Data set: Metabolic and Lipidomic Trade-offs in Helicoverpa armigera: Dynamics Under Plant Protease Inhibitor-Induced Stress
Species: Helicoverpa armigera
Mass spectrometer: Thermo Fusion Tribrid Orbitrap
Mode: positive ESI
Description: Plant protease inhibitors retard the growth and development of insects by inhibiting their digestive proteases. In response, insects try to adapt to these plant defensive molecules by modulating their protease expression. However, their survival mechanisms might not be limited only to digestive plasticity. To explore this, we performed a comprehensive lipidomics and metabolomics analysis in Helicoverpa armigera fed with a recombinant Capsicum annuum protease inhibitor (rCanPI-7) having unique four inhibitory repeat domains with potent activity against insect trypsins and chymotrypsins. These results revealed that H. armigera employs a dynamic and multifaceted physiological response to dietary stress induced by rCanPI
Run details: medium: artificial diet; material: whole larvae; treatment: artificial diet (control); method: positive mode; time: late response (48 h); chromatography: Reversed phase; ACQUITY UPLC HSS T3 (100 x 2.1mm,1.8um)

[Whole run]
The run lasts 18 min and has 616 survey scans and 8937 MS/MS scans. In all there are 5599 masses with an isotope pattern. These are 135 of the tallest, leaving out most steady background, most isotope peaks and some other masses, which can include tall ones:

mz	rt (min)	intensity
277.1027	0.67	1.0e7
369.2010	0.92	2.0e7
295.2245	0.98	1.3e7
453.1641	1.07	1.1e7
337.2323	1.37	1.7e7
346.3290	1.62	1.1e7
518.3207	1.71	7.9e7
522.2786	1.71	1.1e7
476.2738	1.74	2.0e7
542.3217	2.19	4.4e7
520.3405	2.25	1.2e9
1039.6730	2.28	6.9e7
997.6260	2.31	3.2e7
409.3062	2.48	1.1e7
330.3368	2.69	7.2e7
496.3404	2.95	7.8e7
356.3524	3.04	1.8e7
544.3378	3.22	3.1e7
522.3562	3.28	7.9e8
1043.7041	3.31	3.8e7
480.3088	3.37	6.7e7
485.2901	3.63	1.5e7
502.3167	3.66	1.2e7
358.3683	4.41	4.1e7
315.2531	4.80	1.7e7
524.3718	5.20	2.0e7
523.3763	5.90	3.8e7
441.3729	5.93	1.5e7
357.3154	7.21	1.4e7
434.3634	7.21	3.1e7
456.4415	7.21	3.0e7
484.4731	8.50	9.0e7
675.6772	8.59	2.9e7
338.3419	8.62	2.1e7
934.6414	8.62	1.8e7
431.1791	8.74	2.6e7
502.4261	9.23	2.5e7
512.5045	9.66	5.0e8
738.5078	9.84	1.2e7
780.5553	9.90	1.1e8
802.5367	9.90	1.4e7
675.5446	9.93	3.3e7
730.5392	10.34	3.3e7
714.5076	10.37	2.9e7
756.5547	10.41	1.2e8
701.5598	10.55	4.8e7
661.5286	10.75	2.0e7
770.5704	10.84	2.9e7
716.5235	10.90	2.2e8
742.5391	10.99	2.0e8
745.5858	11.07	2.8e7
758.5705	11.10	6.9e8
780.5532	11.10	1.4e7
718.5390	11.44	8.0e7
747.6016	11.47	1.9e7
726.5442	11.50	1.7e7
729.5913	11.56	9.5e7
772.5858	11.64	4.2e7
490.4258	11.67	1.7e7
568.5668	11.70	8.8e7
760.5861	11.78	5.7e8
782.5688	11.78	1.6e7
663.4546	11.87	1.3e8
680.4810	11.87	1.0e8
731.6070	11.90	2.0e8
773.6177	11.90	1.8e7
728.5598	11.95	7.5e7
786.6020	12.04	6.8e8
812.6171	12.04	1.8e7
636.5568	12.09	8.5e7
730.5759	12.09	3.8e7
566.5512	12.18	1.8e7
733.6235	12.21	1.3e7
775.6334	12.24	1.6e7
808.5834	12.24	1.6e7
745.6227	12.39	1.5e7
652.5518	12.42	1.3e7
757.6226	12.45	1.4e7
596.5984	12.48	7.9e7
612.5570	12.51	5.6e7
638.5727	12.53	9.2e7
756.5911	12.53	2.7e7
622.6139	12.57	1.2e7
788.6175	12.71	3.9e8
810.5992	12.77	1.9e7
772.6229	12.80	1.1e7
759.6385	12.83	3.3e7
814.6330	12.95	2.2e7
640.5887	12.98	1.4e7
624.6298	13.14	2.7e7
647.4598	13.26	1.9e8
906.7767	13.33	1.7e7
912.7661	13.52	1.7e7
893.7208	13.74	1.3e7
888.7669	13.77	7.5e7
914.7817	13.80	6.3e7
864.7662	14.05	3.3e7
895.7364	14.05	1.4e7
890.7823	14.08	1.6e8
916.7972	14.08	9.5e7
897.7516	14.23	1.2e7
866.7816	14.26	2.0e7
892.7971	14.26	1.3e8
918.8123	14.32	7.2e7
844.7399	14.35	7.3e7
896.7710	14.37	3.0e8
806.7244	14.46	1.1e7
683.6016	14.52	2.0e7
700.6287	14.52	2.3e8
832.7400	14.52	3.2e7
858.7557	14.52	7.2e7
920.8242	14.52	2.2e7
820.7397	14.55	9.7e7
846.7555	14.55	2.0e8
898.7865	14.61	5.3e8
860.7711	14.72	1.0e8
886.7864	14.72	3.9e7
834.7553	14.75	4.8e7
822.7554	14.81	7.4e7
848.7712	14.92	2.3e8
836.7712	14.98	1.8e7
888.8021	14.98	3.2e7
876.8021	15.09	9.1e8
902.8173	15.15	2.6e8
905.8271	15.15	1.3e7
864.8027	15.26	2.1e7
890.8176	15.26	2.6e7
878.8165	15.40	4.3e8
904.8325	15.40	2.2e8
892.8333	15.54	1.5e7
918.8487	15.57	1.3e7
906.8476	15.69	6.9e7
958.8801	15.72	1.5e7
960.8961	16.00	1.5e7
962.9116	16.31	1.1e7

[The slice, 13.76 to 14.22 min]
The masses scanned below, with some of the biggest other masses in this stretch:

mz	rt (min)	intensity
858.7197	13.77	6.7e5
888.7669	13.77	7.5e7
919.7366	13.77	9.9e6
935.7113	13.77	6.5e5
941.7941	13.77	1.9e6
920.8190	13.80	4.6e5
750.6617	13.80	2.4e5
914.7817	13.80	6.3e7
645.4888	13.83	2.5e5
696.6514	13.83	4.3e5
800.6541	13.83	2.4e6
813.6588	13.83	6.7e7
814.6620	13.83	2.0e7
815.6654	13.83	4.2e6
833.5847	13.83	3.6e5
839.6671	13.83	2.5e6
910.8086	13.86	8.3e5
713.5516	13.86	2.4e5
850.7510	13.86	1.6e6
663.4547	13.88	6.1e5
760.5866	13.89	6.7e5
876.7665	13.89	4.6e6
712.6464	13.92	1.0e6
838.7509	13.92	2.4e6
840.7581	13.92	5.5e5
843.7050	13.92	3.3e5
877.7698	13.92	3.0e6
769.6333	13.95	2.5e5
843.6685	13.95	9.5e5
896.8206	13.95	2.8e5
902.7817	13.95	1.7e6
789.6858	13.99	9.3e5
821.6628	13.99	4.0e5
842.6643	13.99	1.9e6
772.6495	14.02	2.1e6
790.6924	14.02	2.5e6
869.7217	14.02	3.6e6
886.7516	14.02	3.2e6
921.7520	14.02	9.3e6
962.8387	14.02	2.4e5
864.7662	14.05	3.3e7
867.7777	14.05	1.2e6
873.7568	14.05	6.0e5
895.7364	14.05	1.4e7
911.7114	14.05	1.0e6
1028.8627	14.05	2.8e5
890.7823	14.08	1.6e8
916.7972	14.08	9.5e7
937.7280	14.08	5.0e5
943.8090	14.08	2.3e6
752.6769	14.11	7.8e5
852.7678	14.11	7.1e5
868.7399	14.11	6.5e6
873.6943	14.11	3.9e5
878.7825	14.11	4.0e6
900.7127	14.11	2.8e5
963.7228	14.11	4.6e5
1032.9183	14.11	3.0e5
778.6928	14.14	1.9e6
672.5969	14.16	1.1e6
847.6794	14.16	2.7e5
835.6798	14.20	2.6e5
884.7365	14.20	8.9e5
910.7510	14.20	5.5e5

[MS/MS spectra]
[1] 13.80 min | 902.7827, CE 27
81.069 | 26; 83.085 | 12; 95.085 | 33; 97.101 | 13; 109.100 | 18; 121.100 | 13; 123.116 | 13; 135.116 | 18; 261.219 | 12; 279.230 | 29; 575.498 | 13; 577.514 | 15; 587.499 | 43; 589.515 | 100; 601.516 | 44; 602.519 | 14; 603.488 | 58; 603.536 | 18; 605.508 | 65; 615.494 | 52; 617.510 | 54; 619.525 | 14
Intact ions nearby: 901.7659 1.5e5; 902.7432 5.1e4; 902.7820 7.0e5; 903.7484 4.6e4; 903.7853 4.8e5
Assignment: Best ion formula, uncertain: C56H104NO7+.
Peak assignments:
  619.525 C39H71O5+
  617.510 C39H69O5+
  615.494 C39H67O5+
  605.508 C38H69O5+
  601.516 C39H69O4+
  589.515 C38H69O4+
  587.499 C38H67O4+
  577.514 C37H69O4+
  575.498 C37H67O4+
  279.230 C18H31O2+
  261.219 C18H29O+
  135.116 C10H15+
  123.116 C9H15+
  121.100 C9H13+
  109.100 C8H13+
  97.101 C7H13+
  95.085 C7H11+
  83.085 C6H11+
  81.069 C6H9+

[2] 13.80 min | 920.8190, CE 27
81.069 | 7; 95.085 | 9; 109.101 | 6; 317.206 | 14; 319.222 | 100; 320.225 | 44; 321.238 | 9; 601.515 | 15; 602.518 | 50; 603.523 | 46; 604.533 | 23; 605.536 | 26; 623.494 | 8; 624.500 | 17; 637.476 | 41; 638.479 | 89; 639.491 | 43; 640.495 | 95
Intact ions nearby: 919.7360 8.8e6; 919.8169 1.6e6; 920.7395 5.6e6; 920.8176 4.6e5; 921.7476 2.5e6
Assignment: Best ion formula, uncertain: C57H108NO7+. What was isolated is the M+2 isotope of that ion. The spectrum may be mixed.

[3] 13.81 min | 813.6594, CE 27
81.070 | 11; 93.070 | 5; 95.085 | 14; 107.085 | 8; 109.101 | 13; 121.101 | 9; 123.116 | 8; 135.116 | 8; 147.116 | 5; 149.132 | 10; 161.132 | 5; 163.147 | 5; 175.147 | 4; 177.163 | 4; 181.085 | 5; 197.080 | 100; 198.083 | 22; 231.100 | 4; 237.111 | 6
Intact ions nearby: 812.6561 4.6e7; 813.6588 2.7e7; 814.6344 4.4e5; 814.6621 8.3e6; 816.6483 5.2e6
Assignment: Fragments with one fitting formula: 163.147 C12H19+, 149.132 C11H17+, 135.116 C10H15+, 123.116 C9H15+, 121.101 C9H13+, 109.101 C8H13+, 107.085 C8H11+, 95.085 C7H11+, 81.070 C6H9+.

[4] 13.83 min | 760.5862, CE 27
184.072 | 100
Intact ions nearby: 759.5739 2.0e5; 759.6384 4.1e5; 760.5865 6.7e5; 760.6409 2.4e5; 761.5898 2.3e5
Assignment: Likely formula C42H82NO8P ([M+H]+, ion C42H83NO8P+). Estimated probability 0.94. Likely class: Glycerophospholipids.
Peak assignments:
  184.072 C5H15NO4P+

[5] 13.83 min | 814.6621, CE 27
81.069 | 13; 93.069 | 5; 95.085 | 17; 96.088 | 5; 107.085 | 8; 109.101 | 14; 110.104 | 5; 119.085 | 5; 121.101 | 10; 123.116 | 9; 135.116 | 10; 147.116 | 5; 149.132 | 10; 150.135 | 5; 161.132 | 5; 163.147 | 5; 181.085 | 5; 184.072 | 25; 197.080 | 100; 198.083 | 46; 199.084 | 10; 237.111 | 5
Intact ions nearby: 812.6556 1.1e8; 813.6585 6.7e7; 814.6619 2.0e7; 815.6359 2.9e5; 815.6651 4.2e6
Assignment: Fragments with one fitting formula: 163.147 C12H19+, 149.132 C11H17+, 147.116 C11H15+, 135.116 C10H15+, 123.116 C9H15+, 121.101 C9H13+, 109.101 C8H13+, 107.085 C8H11+, 95.085 C7H11+, 93.069 C7H9+, 81.069 C6H9+.

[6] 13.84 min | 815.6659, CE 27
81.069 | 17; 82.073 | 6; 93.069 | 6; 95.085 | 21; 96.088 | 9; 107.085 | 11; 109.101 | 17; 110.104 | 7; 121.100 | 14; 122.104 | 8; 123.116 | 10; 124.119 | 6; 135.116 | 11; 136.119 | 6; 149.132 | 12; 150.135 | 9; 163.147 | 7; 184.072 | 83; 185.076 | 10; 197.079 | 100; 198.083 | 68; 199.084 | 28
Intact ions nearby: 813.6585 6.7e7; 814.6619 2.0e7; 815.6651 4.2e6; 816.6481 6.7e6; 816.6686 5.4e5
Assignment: Tentatively the lipid PC O-38:3 (C46H88NO7P, [M+NH4]+). Another ion of the same compound would help confirm this. Estimated probability 0.53.
Peak assignments:
  197.079 C10H13O4+
  184.072 C5H15NO4P+
  163.147 C12H19+
  149.132 C11H17+
  135.116 C10H15+
  123.116 C9H15+
  121.100 C9H13+
  109.101 C8H13+
  107.085 C8H11+
  95.085 C7H11+
  93.069 C7H9+
  81.069 C6H9+

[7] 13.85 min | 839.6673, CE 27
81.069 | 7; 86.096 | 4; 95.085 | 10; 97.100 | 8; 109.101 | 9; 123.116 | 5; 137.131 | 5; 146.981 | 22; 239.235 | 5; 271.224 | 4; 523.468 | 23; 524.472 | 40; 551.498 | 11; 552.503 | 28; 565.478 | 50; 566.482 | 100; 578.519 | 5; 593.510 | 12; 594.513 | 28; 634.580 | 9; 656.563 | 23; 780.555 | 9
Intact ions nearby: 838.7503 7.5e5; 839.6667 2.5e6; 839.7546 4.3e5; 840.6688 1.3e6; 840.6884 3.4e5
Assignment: Fragments with one fitting formula: 123.116 C9H15+, 109.101 C8H13+, 97.100 C7H13+, 95.085 C7H11+, 81.069 C6H9+.

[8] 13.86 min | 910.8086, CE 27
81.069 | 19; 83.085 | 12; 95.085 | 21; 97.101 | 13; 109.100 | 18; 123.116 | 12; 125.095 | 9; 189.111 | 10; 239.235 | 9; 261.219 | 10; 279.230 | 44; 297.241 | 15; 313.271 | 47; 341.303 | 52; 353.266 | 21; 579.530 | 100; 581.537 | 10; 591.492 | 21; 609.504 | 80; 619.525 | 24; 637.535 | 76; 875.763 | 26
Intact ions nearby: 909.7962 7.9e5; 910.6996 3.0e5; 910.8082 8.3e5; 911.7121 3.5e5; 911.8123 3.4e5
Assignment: Level 4: C55H108NO8+.
Peak assignments:
  875.763 C55H103O7+ (loss of H2O + NH3)
  637.535 C39H73O6+
  609.504 C37H69O6+
  579.530 C37H71O4+
  353.266 C21H37O4+
  341.303 C21H41O3+
  313.271 C19H37O3+
  297.241 C18H33O3+
  279.230 C18H31O2+
  261.219 C18H29O+
  239.235 C16H31O+
  189.111 C9H17O4+
  125.095 C8H13O+
  123.116 C9H15+
  109.100 C8H13+
  97.101 C7H13+
  95.085 C7H11+
  83.085 C6H11+
  81.069 C6H9+

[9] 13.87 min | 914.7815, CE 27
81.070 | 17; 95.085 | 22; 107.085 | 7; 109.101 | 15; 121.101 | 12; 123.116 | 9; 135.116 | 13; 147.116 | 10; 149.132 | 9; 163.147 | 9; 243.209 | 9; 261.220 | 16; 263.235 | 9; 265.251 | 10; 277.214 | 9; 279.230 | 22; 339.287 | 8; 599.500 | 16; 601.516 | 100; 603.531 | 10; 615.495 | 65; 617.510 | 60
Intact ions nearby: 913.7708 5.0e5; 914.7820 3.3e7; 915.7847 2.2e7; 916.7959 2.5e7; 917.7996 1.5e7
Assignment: Best ion formula, uncertain: C57H104NO7+.
Peak assignments:
  617.510 C39H69O5+
  615.495 C39H67O5+
  603.531 C39H71O4+
  601.516 C39H69O4+
  599.500 C39H67O4+
  339.287 C21H39O3+
  279.230 C18H31O2+
  277.214 C18H29O2+
  265.251 C18H33O+
  263.235 C18H31O+
  261.220 C18H29O+
  243.209 C18H27+
  163.147 C12H19+
  149.132 C11H17+
  147.116 C11H15+
  135.116 C10H15+
  123.116 C9H15+
  121.101 C9H13+
  109.101 C8H13+
  107.085 C8H11+
  95.085 C7H11+
  81.070 C6H9+

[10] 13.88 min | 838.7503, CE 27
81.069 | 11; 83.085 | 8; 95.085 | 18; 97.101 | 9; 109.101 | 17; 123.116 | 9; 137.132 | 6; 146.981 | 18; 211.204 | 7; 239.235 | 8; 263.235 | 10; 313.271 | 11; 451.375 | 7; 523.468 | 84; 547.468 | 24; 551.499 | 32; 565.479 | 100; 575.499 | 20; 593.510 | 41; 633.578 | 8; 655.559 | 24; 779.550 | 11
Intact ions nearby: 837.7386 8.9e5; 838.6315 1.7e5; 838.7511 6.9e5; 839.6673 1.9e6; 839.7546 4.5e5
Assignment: Best ion formula, uncertain: C51H100NO7+.
Peak assignments:
  633.578 C41H77O4+
  593.510 C37H69O5+
  565.479 C35H65O5+
  551.499 C35H67O4+
  523.468 C33H63O4+
  451.375 C28H51O4+
  313.271 C19H37O3+
  263.235 C18H31O+
  239.235 C16H31O+
  211.204 C14H27O+
  137.132 C10H17+
  123.116 C9H15+
  109.101 C8H13+
  97.101 C7H13+
  95.085 C7H11+
  83.085 C6H11+
  81.069 C6H9+

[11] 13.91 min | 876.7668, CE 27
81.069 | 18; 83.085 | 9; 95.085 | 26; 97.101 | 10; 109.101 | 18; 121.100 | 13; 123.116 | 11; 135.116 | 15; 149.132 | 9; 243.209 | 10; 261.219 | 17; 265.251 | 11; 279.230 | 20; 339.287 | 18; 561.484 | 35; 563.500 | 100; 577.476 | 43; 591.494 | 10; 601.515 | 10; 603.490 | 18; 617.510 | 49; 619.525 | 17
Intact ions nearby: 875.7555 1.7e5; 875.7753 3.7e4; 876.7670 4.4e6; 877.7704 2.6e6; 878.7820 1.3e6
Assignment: Best ion formula, uncertain: C54H102NO7+.
Peak assignments:
  619.525 C39H71O5+
  617.510 C39H69O5+
  601.515 C39H69O4+
  591.494 C37H67O5+
  563.500 C36H67O4+
  561.484 C36H65O4+
  339.287 C21H39O3+
  279.230 C18H31O2+
  265.251 C18H33O+
  261.219 C18H29O+
  243.209 C18H27+
  149.132 C11H17+
  135.116 C10H15+
  123.116 C9H15+
  121.100 C9H13+
  109.101 C8H13+
  97.101 C7H13+
  95.085 C7H11+
  83.085 C6H11+
  81.069 C6H9+

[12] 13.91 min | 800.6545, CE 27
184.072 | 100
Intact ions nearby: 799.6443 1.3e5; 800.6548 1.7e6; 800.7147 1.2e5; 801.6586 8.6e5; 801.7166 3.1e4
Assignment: Likely formula C46H90NO7P ([M+H]+, ion C46H91NO7P+). Estimated probability 0.82. Likely class: Glycerophospholipids.
Peak assignments:
  184.072 C5H15NO4P+

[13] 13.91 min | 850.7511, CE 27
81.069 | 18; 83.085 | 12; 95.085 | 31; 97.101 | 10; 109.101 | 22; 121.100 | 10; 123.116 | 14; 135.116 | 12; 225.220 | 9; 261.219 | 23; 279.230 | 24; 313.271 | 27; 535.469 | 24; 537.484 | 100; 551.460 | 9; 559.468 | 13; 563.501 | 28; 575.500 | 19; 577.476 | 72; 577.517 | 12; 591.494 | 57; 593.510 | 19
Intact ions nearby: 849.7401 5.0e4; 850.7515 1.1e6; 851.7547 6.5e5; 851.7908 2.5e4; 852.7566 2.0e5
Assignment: Best ion formula, uncertain: C52H100NO7+.
Peak assignments:
  593.510 C37H69O5+
  591.494 C37H67O5+
  577.517 C37H69O4+
  575.500 C37H67O4+
  563.501 C36H67O4+
  537.484 C34H65O4+
  535.469 C34H63O4+
  313.271 C19H37O3+
  279.230 C18H31O2+
  261.219 C18H29O+
  225.220 C15H29O+
  135.116 C10H15+
  123.116 C9H15+
  121.100 C9H13+
  109.101 C8H13+
  97.101 C7H13+
  95.085 C7H11+
  83.085 C6H11+
  81.069 C6H9+

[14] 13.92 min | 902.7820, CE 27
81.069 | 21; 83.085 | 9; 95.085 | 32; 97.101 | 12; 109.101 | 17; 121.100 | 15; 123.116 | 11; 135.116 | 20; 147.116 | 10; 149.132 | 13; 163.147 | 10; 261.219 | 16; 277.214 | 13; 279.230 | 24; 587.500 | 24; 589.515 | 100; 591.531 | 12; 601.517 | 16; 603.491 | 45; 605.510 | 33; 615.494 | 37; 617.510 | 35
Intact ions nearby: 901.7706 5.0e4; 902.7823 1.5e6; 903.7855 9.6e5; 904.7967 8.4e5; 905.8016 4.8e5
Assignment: Best ion formula, uncertain: C56H104NO7+.
Peak assignments:
  617.510 C39H69O5+
  615.494 C39H67O5+
  605.510 C38H69O5+
  601.517 C39H69O4+
  591.531 C38H71O4+
  589.515 C38H69O4+
  587.500 C38H67O4+
  279.230 C18H31O2+
  277.214 C18H29O2+
  261.219 C18H29O+
  163.147 C12H19+
  149.132 C11H17+
  147.116 C11H15+
  135.116 C10H15+
  123.116 C9H15+
  121.100 C9H13+
  109.101 C8H13+
  97.101 C7H13+
  95.085 C7H11+
  83.085 C6H11+
  81.069 C6H9+

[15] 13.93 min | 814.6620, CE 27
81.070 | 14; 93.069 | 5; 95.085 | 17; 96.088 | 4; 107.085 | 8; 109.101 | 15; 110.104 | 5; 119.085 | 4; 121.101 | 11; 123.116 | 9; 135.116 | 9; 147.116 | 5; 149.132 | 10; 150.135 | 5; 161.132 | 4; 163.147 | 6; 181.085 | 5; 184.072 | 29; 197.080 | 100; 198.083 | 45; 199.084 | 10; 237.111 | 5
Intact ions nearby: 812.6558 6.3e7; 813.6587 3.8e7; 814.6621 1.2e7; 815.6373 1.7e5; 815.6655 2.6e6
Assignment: Fragments with one fitting formula: 163.147 C12H19+, 149.132 C11H17+, 135.116 C10H15+, 123.116 C9H15+, 121.101 C9H13+, 109.101 C8H13+, 107.085 C8H11+, 95.085 C7H11+, 93.069 C7H9+, 81.070 C6H9+.

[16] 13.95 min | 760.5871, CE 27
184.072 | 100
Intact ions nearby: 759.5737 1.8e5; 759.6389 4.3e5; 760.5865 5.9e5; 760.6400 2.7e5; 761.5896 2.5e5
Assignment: Likely formula C42H82NO8P ([M+H]+, ion C42H83NO8P+). Estimated probability 0.94. Likely class: Glycerophospholipids.
Peak assignments:
  184.072 C5H15NO4P+

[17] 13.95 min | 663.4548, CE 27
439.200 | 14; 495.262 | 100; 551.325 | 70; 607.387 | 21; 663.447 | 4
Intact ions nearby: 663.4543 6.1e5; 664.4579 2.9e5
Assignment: Neutral formula C42H63O4P ([M+H]+); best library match Tris(2,4-di-tert-butylphenyl)phosphate, SMILES CC(C)(C)c1ccc(OP(=O)(Oc2ccc(C(C)(C)C)cc2C(C)(C)C)Oc2ccc(C(C)(C)C)cc2C(C)(C)C)c(C(C)(C)C)c1. Compound class: Organic phosphoric acids and derivatives.
Peak assignments:
  663.447 C42H64O4P+ precursor
  607.387 C38H56O4P+ (loss of C4H8)
  551.325 C34H48O4P+
  495.262 C30H40O4P+
  439.200 C26H32O4P+

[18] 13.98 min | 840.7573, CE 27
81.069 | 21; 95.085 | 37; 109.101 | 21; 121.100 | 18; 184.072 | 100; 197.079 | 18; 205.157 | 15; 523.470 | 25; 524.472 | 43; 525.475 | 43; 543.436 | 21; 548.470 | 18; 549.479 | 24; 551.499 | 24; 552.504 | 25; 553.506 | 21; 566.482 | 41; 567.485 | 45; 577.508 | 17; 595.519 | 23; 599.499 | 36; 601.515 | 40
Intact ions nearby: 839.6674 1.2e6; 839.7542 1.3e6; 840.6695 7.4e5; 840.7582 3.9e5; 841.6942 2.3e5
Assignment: Fragments with one fitting formula: 121.100 C9H13+, 109.101 C8H13+, 95.085 C7H11+, 81.069 C6H9+. The spectrum may be mixed.

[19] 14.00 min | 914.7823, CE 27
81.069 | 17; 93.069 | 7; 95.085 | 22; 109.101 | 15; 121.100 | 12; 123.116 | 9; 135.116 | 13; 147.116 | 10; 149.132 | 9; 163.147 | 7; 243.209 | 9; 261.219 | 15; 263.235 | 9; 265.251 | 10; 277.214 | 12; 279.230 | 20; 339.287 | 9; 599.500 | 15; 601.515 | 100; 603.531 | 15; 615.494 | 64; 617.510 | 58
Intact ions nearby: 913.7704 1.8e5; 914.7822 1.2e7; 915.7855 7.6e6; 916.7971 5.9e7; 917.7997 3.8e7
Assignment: Best ion formula, uncertain: C57H104NO7+.
Peak assignments:
  617.510 C39H69O5+
  615.494 C39H67O5+
  603.531 C39H71O4+
  601.515 C39H69O4+
  599.500 C39H67O4+
  339.287 C21H39O3+
  279.230 C18H31O2+
  277.214 C18H29O2+
  265.251 C18H33O+
  263.235 C18H31O+
  261.219 C18H29O+
  243.209 C18H27+
  163.147 C12H19+
  149.132 C11H17+
  147.116 C11H15+
  135.116 C10H15+
  123.116 C9H15+
  121.100 C9H13+
  109.101 C8H13+
  95.085 C7H11+
  93.069 C7H9+
  81.069 C6H9+

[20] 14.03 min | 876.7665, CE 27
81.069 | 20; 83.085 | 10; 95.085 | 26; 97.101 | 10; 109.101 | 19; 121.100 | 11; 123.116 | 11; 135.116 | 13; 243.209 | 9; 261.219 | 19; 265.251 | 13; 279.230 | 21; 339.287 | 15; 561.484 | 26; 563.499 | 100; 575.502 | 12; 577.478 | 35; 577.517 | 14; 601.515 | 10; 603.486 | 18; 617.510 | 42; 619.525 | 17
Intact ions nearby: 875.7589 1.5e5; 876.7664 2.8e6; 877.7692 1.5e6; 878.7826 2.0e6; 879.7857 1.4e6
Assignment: Best ion formula, uncertain: C54H102NO7+.
Peak assignments:
  619.525 C39H71O5+
  617.510 C39H69O5+
  601.515 C39H69O4+
  577.517 C37H69O4+
  577.478 C36H65O5+
  575.502 C37H67O4+
  563.499 C36H67O4+
  561.484 C36H65O4+
  339.287 C21H39O3+
  279.230 C18H31O2+
  265.251 C18H33O+
  261.219 C18H29O+
  243.209 C18H27+
  135.116 C10H15+
  123.116 C9H15+
  121.100 C9H13+
  109.101 C8H13+
  97.101 C7H13+
  95.085 C7H11+
  83.085 C6H11+
  81.069 C6H9+

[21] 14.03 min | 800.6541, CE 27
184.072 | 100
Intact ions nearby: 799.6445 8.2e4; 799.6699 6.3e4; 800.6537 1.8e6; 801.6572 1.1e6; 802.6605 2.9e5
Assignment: Probably PC O-38:2, C46H90NO7P, as [M+H]+. Estimated probability 0.89.
Peak assignments:
  184.072 C5H15NO4P+

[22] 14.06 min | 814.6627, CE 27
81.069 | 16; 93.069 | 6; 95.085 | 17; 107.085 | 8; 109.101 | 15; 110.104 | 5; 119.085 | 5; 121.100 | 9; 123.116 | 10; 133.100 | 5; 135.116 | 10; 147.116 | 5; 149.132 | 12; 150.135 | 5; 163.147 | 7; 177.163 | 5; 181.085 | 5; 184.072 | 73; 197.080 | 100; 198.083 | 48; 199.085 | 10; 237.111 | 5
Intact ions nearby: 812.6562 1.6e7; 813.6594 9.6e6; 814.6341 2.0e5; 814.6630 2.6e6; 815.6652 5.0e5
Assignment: Fragments with one fitting formula: 163.147 C12H19+, 149.132 C11H17+, 135.116 C10H15+, 123.116 C9H15+, 121.100 C9H13+, 109.101 C8H13+, 107.085 C8H11+, 95.085 C7H11+, 93.069 C7H9+, 81.069 C6H9+.

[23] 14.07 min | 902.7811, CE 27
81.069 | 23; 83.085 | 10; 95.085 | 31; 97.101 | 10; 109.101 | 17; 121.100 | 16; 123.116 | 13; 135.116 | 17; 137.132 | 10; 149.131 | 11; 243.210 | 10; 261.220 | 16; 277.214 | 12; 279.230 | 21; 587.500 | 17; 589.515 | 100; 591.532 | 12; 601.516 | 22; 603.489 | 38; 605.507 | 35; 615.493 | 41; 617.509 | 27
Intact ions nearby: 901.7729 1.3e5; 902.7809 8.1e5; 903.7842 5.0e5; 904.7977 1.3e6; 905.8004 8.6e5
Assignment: Best ion formula, uncertain: C56H104NO7+.
Peak assignments:
  617.509 C39H69O5+
  615.493 C39H67O5+
  601.516 C39H69O4+
  591.532 C38H71O4+
  589.515 C38H69O4+
  587.500 C38H67O4+
  279.230 C18H31O2+
  277.214 C18H29O2+
  261.220 C18H29O+
  243.210 C18H27+
  149.131 C11H17+
  137.132 C10H17+
  135.116 C10H15+
  123.116 C9H15+
  121.100 C9H13+
  109.101 C8H13+
  97.101 C7H13+
  95.085 C7H11+
  83.085 C6H11+
  81.069 C6H9+

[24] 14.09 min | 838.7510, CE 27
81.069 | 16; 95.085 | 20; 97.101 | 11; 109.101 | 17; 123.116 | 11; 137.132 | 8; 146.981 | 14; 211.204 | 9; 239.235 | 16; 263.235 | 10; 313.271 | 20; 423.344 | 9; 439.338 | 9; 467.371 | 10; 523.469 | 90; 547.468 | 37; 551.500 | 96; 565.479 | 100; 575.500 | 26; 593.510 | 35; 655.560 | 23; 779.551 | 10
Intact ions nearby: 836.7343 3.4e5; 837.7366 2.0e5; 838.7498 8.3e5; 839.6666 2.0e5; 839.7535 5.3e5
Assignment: Best ion formula, uncertain: C51H100NO7+.
Peak assignments:
  593.510 C37H69O5+
  565.479 C35H65O5+
  551.500 C35H67O4+
  523.469 C33H63O4+
  467.371 C28H51O5+
  439.338 C26H47O5+
  423.344 C26H47O4+
  313.271 C19H37O3+
  263.235 C18H31O+
  239.235 C16H31O+
  211.204 C14H27O+
  137.132 C10H17+
  123.116 C9H15+
  109.101 C8H13+
  97.101 C7H13+
  95.085 C7H11+
  81.069 C6H9+

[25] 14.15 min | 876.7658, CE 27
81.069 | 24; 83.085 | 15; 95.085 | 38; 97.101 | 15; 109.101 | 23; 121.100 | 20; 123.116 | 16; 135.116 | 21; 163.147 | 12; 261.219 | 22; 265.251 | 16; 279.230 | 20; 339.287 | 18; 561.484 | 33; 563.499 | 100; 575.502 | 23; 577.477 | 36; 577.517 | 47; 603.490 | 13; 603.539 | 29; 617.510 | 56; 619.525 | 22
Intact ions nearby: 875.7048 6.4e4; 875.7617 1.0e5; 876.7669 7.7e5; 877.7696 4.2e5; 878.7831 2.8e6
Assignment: The ion is C54H102NO7+. Estimated probability 0.93. Likely class: Glycerolipids.
Peak assignments:
  619.525 C39H71O5+
  617.510 C39H69O5+
  577.517 C37H69O4+
  575.502 C37H67O4+
  563.499 C36H67O4+
  561.484 C36H65O4+
  339.287 C21H39O3+
  279.230 C18H31O2+
  265.251 C18H33O+
  261.219 C18H29O+
  163.147 C12H19+
  135.116 C10H15+
  123.116 C9H15+
  121.100 C9H13+
  109.101 C8H13+
  97.101 C7H13+
  95.085 C7H11+
  83.085 C6H11+
  81.069 C6H9+

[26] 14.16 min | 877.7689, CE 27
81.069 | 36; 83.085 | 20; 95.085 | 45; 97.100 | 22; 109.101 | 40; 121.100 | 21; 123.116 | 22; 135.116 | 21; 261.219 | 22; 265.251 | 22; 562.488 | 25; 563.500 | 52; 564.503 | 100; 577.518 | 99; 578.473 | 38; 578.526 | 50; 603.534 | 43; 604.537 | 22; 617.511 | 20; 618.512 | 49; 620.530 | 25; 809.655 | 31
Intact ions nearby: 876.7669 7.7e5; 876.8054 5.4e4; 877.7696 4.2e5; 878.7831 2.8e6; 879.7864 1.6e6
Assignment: The ion is C54H102NO7+. Estimated probability 0.92. Likely class: Glycerolipids. What was isolated is the M+1 isotope of that ion.

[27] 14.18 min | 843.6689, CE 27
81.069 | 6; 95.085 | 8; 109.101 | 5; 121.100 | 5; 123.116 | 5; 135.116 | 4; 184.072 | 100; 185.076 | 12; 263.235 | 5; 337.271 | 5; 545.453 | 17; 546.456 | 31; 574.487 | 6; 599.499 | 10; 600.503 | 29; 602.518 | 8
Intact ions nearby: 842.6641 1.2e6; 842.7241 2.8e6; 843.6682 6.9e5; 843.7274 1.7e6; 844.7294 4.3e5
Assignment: Probably PC 40:2, C48H92NO8P, as [M+H]+. What was isolated is the M+1 isotope of that ion. Estimated probability 0.85. The spectrum may be mixed.

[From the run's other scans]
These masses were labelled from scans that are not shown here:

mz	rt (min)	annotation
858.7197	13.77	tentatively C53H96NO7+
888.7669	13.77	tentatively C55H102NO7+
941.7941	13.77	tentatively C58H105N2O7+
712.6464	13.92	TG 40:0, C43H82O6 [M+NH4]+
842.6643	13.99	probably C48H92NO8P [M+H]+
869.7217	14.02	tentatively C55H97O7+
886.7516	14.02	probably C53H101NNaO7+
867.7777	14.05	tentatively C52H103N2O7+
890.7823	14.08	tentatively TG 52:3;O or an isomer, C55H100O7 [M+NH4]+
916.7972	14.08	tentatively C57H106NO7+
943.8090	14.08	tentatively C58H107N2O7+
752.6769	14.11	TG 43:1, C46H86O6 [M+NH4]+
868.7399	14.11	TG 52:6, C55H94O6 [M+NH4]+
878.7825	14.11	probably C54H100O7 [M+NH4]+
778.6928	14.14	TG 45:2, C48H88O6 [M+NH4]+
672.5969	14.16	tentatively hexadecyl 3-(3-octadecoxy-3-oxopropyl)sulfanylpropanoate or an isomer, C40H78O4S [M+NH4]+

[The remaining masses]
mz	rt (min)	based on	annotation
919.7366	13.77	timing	probably [M+Na]+ of the molecule that gives 914.7817 (tentatively C57H100O7)
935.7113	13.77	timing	probably [M+K]+ of the molecule that gives 914.7817 (tentatively C57H100O7)
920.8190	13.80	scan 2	perhaps an isotope peak of C57H108NO7+
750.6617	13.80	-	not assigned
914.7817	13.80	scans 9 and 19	tentatively C57H104NO7+, which with 919.7366 and 935.7113 fits [M+NH4]+ of C57H100O7
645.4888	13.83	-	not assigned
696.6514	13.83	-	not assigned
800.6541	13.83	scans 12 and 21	likely PC O-38:2, C46H90NO7P [M+H]+
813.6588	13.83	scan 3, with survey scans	probably an isotope peak of 812.6562
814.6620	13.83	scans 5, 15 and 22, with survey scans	probably an isotope peak of 812.6562
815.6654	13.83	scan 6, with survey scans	probably an isotope peak of 812.6562, and not the ion that its scan alone suggests
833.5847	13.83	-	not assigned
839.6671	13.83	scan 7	not assigned
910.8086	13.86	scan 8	C55H108NO8+
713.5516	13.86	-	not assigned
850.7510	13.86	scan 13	tentatively C52H100NO7+
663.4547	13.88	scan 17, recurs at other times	putatively Tris(2,4-di-tert-butylphenyl)phosphate, C42H63O4P [M+H]+, usually a lab contaminant (perhaps background, or a peak's tail)
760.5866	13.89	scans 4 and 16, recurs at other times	probably C42H82NO8P [M+H]+ (perhaps background, or a peak's tail)
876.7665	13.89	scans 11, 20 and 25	tentatively C54H102NO7+
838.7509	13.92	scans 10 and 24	tentatively C51H100NO7+
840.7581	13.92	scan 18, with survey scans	probably an isotope peak of 838.7509
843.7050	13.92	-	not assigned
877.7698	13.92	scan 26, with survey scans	probably an isotope peak of 876.7665
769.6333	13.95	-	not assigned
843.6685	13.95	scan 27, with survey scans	probably an isotope peak of 842.6643
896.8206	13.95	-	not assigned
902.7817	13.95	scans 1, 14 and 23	tentatively C56H104NO7+
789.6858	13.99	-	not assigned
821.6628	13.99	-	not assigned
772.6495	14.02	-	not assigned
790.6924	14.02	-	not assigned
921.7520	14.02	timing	probably [M+Na]+ of the molecule that gives 916.7972 (tentatively C57H102O7)
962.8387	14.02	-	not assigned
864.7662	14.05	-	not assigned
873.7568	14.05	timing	probably [M+H]+ of the molecule that gives 890.7823 (tentatively TG 52:3;O or an isomer)
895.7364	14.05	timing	probably [M+Na]+ of the molecule that gives 890.7823 (tentatively TG 52:3;O or an isomer)
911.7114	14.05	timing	probably [M+K]+ of the molecule that gives 890.7823 (tentatively TG 52:3;O or an isomer)
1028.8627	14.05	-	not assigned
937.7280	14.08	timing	probably [M+K]+ of the molecule that gives 916.7972 (tentatively C57H102O7)
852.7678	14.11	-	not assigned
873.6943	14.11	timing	probably [M+Na]+ of the molecule that gives 868.7399 (TG 52:6)
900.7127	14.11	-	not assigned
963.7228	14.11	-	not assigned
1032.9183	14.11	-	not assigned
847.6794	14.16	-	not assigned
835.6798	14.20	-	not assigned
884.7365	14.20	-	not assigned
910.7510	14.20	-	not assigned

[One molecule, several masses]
- At 13.80 min, 3 masses probably come from one molecule, C57H100O7: 914.7817 [M+NH4]+, 919.7366 [M+Na]+ and 935.7113 [M+K]+.
- At 14.08 min, 4 masses probably come from one molecule, tentatively TG 52:3;O or an isomer (C55H100O7): 890.7823 [M+NH4]+, 873.7568 [M+H]+, 895.7364 [M+Na]+ and 911.7114 [M+K]+.
- At 14.08 min, 3 masses probably come from one molecule, C57H102O7: 916.7972 [M+NH4]+, 921.7520 [M+Na]+ and 937.7280 [M+K]+.
- At 14.11 min, 2 masses probably come from one molecule, TG 52:6 (C55H94O6): 868.7399 [M+NH4]+ and 873.6943 [M+Na]+.